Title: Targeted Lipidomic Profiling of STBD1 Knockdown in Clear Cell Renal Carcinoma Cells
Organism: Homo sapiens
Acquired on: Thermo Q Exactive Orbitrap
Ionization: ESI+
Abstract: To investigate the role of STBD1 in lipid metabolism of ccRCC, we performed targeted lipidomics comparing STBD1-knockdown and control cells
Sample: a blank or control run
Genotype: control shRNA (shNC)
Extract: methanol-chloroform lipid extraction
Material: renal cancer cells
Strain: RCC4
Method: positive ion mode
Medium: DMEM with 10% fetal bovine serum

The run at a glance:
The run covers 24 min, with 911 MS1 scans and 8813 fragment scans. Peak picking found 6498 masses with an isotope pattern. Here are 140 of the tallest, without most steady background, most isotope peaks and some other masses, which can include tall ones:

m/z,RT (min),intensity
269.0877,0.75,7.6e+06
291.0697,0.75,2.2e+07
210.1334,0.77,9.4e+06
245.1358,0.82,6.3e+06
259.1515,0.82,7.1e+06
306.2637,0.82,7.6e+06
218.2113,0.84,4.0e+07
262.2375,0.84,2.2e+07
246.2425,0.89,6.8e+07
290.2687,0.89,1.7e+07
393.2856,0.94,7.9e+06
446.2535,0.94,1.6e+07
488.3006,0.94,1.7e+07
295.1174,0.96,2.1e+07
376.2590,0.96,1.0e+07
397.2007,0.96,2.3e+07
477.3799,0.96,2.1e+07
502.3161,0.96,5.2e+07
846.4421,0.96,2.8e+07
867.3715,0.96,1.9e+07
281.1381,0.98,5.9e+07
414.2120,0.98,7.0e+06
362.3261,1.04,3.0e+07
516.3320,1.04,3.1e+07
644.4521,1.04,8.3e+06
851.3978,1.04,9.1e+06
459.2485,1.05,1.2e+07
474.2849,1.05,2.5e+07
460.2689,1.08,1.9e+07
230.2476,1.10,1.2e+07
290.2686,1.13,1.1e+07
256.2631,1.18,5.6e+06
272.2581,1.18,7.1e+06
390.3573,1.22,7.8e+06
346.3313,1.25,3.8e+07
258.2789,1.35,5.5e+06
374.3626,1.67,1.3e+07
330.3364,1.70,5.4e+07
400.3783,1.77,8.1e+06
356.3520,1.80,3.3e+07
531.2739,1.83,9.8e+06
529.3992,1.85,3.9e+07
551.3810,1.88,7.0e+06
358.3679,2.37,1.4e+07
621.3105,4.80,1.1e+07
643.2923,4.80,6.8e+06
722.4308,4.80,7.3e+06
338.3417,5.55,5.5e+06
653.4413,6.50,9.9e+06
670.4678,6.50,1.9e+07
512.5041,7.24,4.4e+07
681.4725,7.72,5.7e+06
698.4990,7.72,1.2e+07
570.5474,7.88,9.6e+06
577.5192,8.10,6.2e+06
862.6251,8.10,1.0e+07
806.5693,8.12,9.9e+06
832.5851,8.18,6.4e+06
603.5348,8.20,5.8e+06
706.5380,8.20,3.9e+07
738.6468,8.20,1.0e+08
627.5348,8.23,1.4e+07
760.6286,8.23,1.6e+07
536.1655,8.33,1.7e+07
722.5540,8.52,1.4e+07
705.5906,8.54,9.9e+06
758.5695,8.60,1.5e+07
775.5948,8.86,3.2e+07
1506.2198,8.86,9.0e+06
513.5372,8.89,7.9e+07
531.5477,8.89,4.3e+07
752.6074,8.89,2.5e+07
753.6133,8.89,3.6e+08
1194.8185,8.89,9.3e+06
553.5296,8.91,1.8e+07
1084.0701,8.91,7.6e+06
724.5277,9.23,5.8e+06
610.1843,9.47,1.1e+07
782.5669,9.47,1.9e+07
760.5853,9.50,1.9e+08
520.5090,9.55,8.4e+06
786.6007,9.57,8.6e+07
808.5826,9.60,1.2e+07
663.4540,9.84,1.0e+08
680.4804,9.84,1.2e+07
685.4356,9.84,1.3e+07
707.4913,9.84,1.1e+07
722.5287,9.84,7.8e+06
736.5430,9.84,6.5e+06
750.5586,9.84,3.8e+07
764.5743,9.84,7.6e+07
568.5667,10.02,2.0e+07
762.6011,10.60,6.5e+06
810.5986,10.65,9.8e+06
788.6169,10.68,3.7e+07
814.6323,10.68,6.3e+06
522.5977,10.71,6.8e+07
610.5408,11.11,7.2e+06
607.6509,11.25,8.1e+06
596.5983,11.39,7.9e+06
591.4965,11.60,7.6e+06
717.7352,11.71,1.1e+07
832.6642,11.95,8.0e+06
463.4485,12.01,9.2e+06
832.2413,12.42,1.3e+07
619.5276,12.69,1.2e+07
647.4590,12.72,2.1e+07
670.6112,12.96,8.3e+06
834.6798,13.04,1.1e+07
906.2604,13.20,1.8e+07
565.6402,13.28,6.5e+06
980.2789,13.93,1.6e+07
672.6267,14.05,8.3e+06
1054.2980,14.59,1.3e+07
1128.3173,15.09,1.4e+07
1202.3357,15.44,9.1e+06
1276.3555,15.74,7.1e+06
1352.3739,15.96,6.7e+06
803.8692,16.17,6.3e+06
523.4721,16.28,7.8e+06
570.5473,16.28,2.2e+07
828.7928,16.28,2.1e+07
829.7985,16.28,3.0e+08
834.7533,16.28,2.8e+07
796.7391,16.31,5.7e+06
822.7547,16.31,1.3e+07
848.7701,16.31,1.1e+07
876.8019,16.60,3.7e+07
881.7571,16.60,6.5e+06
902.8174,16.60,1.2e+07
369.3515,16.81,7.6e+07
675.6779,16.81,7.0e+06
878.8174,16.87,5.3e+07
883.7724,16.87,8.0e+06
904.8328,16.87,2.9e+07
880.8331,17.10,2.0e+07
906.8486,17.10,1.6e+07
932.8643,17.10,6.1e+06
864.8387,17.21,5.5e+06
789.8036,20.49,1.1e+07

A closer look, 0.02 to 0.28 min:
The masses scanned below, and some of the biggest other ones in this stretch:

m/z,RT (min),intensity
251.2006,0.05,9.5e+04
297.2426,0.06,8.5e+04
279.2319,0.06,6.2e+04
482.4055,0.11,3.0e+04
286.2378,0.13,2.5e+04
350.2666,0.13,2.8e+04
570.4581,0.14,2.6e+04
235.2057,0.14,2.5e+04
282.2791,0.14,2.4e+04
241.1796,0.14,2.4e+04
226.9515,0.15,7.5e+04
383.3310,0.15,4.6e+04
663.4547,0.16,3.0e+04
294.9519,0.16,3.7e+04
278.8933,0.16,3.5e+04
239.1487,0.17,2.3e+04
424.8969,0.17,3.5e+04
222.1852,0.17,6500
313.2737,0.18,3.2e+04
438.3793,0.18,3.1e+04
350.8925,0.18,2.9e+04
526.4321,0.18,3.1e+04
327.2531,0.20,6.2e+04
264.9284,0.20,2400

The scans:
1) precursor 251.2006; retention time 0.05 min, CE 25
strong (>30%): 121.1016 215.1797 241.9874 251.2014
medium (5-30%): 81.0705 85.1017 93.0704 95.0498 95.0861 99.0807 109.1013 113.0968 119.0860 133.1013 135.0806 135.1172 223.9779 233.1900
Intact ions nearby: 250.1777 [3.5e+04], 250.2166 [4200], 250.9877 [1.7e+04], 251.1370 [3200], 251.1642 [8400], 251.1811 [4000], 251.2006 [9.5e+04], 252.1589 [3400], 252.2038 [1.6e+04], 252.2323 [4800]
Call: The ion is C16H27O2+.
Peak assignments: m/z 251.2014 C16H27O2+ (precursor) | m/z 215.1797 C16H23+ (2 H2O lost) | m/z 135.1172 C10H15+ | m/z 135.0806 C9H11O+ | m/z 133.1013 C10H13+ | m/z 121.1016 C9H13+ | m/z 119.0860 C9H11+ | m/z 113.0968 C7H13O+ | m/z 109.1013 C8H13+ | m/z 99.0807 C6H11O+ | m/z 95.0861 C7H11+ | m/z 95.0498 C6H7O+ | m/z 93.0704 C7H9+ | m/z 85.1017 C6H13+ | m/z 81.0705 C6H9+

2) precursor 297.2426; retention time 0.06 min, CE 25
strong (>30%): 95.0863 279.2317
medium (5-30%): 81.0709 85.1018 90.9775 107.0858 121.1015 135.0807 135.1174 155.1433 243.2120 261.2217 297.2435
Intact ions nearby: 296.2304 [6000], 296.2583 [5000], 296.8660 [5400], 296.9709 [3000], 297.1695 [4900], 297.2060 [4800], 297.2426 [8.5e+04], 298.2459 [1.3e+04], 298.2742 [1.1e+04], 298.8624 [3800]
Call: The ion is C18H33O3+.
Peak assignments: m/z 297.2435 C18H33O3+ (precursor) | m/z 261.2217 C18H29O+ (2 H2O lost) | m/z 243.2120 C18H27+ (3 H2O lost) | m/z 155.1433 C10H19O+ | m/z 135.1174 C10H15+ | m/z 135.0807 C9H11O+ | m/z 121.1015 C9H13+ | m/z 107.0858 C8H11+ | m/z 95.0863 C7H11+ | m/z 85.1018 C6H13+ | m/z 81.0709 C6H9+

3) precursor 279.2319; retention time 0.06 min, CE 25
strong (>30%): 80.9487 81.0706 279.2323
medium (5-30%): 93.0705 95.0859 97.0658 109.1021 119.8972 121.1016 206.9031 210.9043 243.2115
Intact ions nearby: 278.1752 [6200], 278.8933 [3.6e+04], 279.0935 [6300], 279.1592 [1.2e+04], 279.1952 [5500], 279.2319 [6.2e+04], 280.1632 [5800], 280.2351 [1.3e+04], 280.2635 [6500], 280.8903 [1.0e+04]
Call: Ion formula probably C18H31O2+. The spectrum may be mixed.
Peak assignments: m/z 279.2323 C18H31O2+ (precursor) | m/z 243.2115 C18H27+ (2 H2O lost) | m/z 121.1016 C9H13+ | m/z 109.1021 C8H13+ | m/z 97.0658 C6H9O+ | m/z 95.0859 C7H11+ | m/z 93.0705 C7H9+ | m/z 81.0706 C6H9+

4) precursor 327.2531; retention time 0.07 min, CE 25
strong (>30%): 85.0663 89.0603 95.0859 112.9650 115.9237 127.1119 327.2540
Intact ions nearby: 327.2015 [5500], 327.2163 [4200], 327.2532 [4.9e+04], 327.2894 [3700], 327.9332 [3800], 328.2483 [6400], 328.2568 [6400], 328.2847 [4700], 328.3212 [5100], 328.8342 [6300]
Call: Ion formula probably C19H35O4+.
Peak assignments: m/z 327.2540 C19H35O4+ (precursor) | m/z 127.1119 C8H15O+ | m/z 95.0859 C7H11+

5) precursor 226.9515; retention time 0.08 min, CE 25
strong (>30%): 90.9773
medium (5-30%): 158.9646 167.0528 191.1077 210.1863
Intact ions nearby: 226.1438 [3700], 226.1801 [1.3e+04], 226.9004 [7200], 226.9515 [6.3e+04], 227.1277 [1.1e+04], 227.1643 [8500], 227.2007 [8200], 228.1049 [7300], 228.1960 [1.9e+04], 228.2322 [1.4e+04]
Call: Likely salt cluster ion.

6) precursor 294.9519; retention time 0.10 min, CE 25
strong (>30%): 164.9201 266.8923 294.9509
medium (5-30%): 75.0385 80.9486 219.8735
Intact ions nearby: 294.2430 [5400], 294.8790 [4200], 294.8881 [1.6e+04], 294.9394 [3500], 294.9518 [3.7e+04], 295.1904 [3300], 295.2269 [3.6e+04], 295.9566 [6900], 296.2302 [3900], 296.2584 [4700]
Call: Likely inorganic or metal-containing ion. The spectrum may be mixed.

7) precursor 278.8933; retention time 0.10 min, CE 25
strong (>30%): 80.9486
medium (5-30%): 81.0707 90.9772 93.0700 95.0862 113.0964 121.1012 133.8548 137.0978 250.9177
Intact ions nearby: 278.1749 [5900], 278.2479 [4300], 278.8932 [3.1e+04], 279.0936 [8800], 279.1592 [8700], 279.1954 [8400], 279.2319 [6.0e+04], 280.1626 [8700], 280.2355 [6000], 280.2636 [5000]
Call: Likely inorganic or metal-containing ion. A better scan would help confirm this. The spectrum may be mixed.

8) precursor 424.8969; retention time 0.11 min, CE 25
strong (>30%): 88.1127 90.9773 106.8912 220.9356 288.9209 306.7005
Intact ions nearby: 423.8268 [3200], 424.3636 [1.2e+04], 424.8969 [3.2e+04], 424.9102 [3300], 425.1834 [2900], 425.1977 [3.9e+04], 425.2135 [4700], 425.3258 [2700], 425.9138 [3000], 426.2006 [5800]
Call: Likely inorganic or metal-containing ion. The spectrum may be mixed.

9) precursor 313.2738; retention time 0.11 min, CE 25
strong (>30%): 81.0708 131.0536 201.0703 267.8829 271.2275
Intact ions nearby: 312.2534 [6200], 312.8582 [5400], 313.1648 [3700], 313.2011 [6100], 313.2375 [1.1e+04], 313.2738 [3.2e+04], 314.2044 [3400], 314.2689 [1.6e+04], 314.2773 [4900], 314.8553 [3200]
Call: The ion is C19H37O3+. Much of the strong signal is not assigned to this ion.

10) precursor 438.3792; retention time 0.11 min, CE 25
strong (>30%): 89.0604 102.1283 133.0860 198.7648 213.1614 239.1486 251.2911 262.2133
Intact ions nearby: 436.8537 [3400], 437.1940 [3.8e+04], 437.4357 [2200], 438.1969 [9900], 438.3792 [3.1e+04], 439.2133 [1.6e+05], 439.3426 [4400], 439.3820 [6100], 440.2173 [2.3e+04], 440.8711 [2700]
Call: The ion is C23H52NO6+. A better scan would help confirm this.

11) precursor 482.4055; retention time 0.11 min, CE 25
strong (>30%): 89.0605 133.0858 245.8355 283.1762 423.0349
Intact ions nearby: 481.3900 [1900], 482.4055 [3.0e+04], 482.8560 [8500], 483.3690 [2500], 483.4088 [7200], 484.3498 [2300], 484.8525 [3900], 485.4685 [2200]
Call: Likely formula C25H52O7 ([M+NH4]+, ion C25H56NO7+). A better scan would help confirm this.
Peak assignments: m/z 283.1762 C12H27O7+

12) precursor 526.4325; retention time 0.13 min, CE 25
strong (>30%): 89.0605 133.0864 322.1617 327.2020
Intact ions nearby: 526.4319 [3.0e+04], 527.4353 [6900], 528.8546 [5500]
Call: Likely formula C27H56O8 ([M+NH4]+, ion C27H60NO8+).
Peak assignments: m/z 327.2020 C14H31O8+

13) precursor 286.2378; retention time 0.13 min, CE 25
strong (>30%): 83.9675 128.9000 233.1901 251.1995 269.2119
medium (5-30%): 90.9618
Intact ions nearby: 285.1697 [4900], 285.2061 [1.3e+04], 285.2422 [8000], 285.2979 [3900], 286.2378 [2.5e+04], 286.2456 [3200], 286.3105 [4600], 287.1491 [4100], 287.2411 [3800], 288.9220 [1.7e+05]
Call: The ion is C16H32NO3+. A better scan would help confirm this.

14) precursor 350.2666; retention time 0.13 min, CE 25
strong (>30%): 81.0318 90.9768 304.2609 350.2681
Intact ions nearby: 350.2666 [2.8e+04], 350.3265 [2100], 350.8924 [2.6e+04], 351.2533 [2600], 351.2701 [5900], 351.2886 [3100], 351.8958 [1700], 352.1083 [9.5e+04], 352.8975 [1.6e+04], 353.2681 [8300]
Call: Ion formula probably C19H37NNaO3+. A better scan would help confirm this.

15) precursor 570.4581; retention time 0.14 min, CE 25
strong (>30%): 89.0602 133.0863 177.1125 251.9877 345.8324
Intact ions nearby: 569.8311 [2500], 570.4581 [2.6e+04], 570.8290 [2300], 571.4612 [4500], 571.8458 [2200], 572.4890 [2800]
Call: Ion formula probably C29H64NO9+.
Peak assignments: m/z 177.1125 C8H17O4+ | m/z 133.0863 C6H13O3+ | m/z 89.0602 C4H9O2+

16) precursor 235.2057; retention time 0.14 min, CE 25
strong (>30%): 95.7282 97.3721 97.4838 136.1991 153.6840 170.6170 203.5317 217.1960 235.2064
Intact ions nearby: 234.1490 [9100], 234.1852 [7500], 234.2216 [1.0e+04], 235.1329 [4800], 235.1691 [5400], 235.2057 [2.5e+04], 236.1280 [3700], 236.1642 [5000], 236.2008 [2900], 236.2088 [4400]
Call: The ion is C16H27O+. A better scan would help confirm this. Much of the strong signal is not assigned to this ion.

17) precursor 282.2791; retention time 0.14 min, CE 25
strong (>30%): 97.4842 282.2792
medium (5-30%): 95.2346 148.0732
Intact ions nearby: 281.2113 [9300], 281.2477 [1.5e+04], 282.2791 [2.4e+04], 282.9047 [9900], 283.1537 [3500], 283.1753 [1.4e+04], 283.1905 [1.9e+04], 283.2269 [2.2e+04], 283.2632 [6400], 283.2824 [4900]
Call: The ion is C18H36NO+. A better scan would help confirm this.

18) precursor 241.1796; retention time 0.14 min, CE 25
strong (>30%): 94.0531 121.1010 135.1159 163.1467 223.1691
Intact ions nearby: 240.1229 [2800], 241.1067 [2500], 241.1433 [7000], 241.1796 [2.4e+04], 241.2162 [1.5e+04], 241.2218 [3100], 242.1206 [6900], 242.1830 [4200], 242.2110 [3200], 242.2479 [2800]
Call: The ion is C14H25O3+. A better scan would help confirm this. The spectrum may be mixed.

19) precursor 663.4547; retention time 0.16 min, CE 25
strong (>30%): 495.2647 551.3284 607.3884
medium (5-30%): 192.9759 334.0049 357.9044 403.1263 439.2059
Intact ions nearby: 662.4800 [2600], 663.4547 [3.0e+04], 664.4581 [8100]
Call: The ion is C42H64O4P+. A better scan would help confirm this.

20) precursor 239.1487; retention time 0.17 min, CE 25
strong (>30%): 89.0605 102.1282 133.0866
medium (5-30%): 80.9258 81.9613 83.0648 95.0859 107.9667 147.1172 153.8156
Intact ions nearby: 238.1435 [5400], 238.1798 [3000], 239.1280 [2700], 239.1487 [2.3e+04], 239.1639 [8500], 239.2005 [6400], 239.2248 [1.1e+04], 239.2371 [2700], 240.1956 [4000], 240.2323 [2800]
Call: [M+H]+ of C10H22O6, probably pentaethylene glycol, OCCOCCOCCOCCOCCO. The spectrum may be mixed.

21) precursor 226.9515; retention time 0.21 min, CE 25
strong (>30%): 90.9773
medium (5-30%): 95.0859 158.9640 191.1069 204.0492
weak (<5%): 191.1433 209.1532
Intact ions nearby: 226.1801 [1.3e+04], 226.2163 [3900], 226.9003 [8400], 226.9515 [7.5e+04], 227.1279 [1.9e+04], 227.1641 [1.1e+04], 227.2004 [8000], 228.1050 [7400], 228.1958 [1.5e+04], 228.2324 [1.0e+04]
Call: Likely salt cluster ion.

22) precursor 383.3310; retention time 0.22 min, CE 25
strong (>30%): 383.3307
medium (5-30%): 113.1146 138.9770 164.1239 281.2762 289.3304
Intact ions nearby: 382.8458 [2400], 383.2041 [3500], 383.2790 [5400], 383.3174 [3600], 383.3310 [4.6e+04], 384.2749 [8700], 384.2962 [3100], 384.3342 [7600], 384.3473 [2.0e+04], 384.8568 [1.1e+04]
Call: Ion formula probably C27H43O+. A better scan would help confirm this.

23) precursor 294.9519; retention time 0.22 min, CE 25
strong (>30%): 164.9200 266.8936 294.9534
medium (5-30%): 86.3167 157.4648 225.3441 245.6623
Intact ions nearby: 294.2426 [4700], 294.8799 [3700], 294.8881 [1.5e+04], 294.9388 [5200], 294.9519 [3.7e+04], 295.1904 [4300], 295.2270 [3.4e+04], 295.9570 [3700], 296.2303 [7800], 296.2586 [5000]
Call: Likely inorganic or metal-containing ion. A better scan would help confirm this. The spectrum may be mixed.

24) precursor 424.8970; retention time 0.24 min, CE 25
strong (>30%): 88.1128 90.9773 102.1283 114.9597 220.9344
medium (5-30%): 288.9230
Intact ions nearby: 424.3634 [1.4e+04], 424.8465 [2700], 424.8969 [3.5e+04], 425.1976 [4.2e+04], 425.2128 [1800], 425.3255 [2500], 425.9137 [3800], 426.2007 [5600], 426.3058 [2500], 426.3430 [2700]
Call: Likely inorganic or metal-containing ion. The spectrum may be mixed.

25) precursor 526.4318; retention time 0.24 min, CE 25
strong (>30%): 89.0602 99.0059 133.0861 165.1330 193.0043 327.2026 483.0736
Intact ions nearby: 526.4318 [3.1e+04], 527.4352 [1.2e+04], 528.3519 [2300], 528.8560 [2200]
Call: Ion formula probably C27H60NO8+.
Peak assignments: m/z 327.2026 C14H31O8+
Chance of each structure for C27H56O8 [M+NH4]+: CCCCCCCCCCCCCOCCOCCOCCOCCOCCOCCOCCO, p=0.14 | none of these, p=0.86

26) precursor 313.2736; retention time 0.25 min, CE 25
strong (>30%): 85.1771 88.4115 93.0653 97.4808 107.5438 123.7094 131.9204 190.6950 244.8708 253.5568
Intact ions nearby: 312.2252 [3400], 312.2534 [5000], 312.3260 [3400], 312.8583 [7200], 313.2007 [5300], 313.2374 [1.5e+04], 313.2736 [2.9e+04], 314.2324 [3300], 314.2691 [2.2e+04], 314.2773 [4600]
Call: Ion formula probably C19H37O3+. A better scan would help confirm this. Much of the strong signal is not assigned to this ion. The spectrum may be mixed.

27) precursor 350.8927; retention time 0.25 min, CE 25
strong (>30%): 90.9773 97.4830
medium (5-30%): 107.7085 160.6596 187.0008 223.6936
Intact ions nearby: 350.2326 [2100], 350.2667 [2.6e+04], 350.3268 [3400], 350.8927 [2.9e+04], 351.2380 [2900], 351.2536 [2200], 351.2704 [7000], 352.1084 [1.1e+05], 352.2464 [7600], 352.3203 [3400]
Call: Likely inorganic or metal-containing ion. A better scan would help confirm this.

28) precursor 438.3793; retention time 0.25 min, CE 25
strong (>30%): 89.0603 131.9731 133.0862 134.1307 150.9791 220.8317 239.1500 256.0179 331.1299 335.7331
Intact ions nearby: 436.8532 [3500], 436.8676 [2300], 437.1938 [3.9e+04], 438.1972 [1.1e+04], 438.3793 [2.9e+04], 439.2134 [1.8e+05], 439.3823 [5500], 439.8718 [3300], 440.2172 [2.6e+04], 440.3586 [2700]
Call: Ion formula probably C23H52NO6+.
Peak assignments: m/z 239.1500 C10H23O6+
Chance of each structure for C23H48O6 [M+NH4]+: 2-[2-[2-[2-(2-tridecoxyethoxy)ethoxy]ethoxy]ethoxy]ethanol, CCCCCCCCCCCCCOCCOCCOCCOCCOCCO, p=0.11 | none of these, p=0.89

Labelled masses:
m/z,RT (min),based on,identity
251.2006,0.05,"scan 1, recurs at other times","C16H27O2+ (perhaps background, or a peak's tail)"
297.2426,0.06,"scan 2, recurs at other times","C18H33O3+ (perhaps background, or a peak's tail)"
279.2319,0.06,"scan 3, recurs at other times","tentatively C18H31O2+ (the spectrum may be mixed) (perhaps background, or a peak's tail)"
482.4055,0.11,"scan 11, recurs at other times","probably C25H52O7 [M+NH4]+ (perhaps background, or a peak's tail)"
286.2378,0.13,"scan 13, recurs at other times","probably C16H32NO3+ (perhaps background, or a peak's tail)"
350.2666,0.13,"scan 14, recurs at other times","tentatively C19H37NNaO3+ (perhaps background, or a peak's tail)"
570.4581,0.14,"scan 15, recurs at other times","tentatively C29H64NO9+ (perhaps background, or a peak's tail)"
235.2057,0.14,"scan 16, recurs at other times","probably C16H27O+ (the spectrum may be mixed) (perhaps background, or a peak's tail)"
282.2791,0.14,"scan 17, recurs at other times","probably C18H36NO+ (perhaps background, or a peak's tail)"
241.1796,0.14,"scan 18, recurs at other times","probably C14H25O3+ (the spectrum may be mixed) (perhaps background, or a peak's tail)"
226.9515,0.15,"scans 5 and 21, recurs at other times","probably a salt cluster ion (perhaps background, or a peak's tail)"
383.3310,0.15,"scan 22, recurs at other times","tentatively C27H43O+ (perhaps background, or a peak's tail)"
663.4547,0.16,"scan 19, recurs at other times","probably C42H64O4P+ (perhaps background, or a peak's tail)"
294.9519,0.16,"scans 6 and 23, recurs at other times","probably an inorganic or metal-containing ion (perhaps background, or a peak's tail)"
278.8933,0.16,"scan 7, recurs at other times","probably an inorganic or metal-containing ion (perhaps background, or a peak's tail)"
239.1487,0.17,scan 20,"likely pentaethylene glycol, C10H22O6 [M+H]+ (the spectrum may be mixed), usually a lab contaminant"
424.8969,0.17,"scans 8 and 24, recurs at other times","probably an inorganic or metal-containing ion (perhaps background, or a peak's tail)"
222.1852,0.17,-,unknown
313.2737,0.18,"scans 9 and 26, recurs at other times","probably C19H37O3+ (the spectrum may be mixed) (perhaps background, or a peak's tail)"
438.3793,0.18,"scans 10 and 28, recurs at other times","probably C23H52NO6+ (perhaps background, or a peak's tail)"
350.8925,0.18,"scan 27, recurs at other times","probably an inorganic or metal-containing ion (perhaps background, or a peak's tail)"
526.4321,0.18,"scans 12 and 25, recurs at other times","probably C27H56O8 [M+NH4]+ (perhaps background, or a peak's tail)"
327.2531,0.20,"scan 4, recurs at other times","tentatively C19H35O4+ (perhaps background, or a peak's tail)"
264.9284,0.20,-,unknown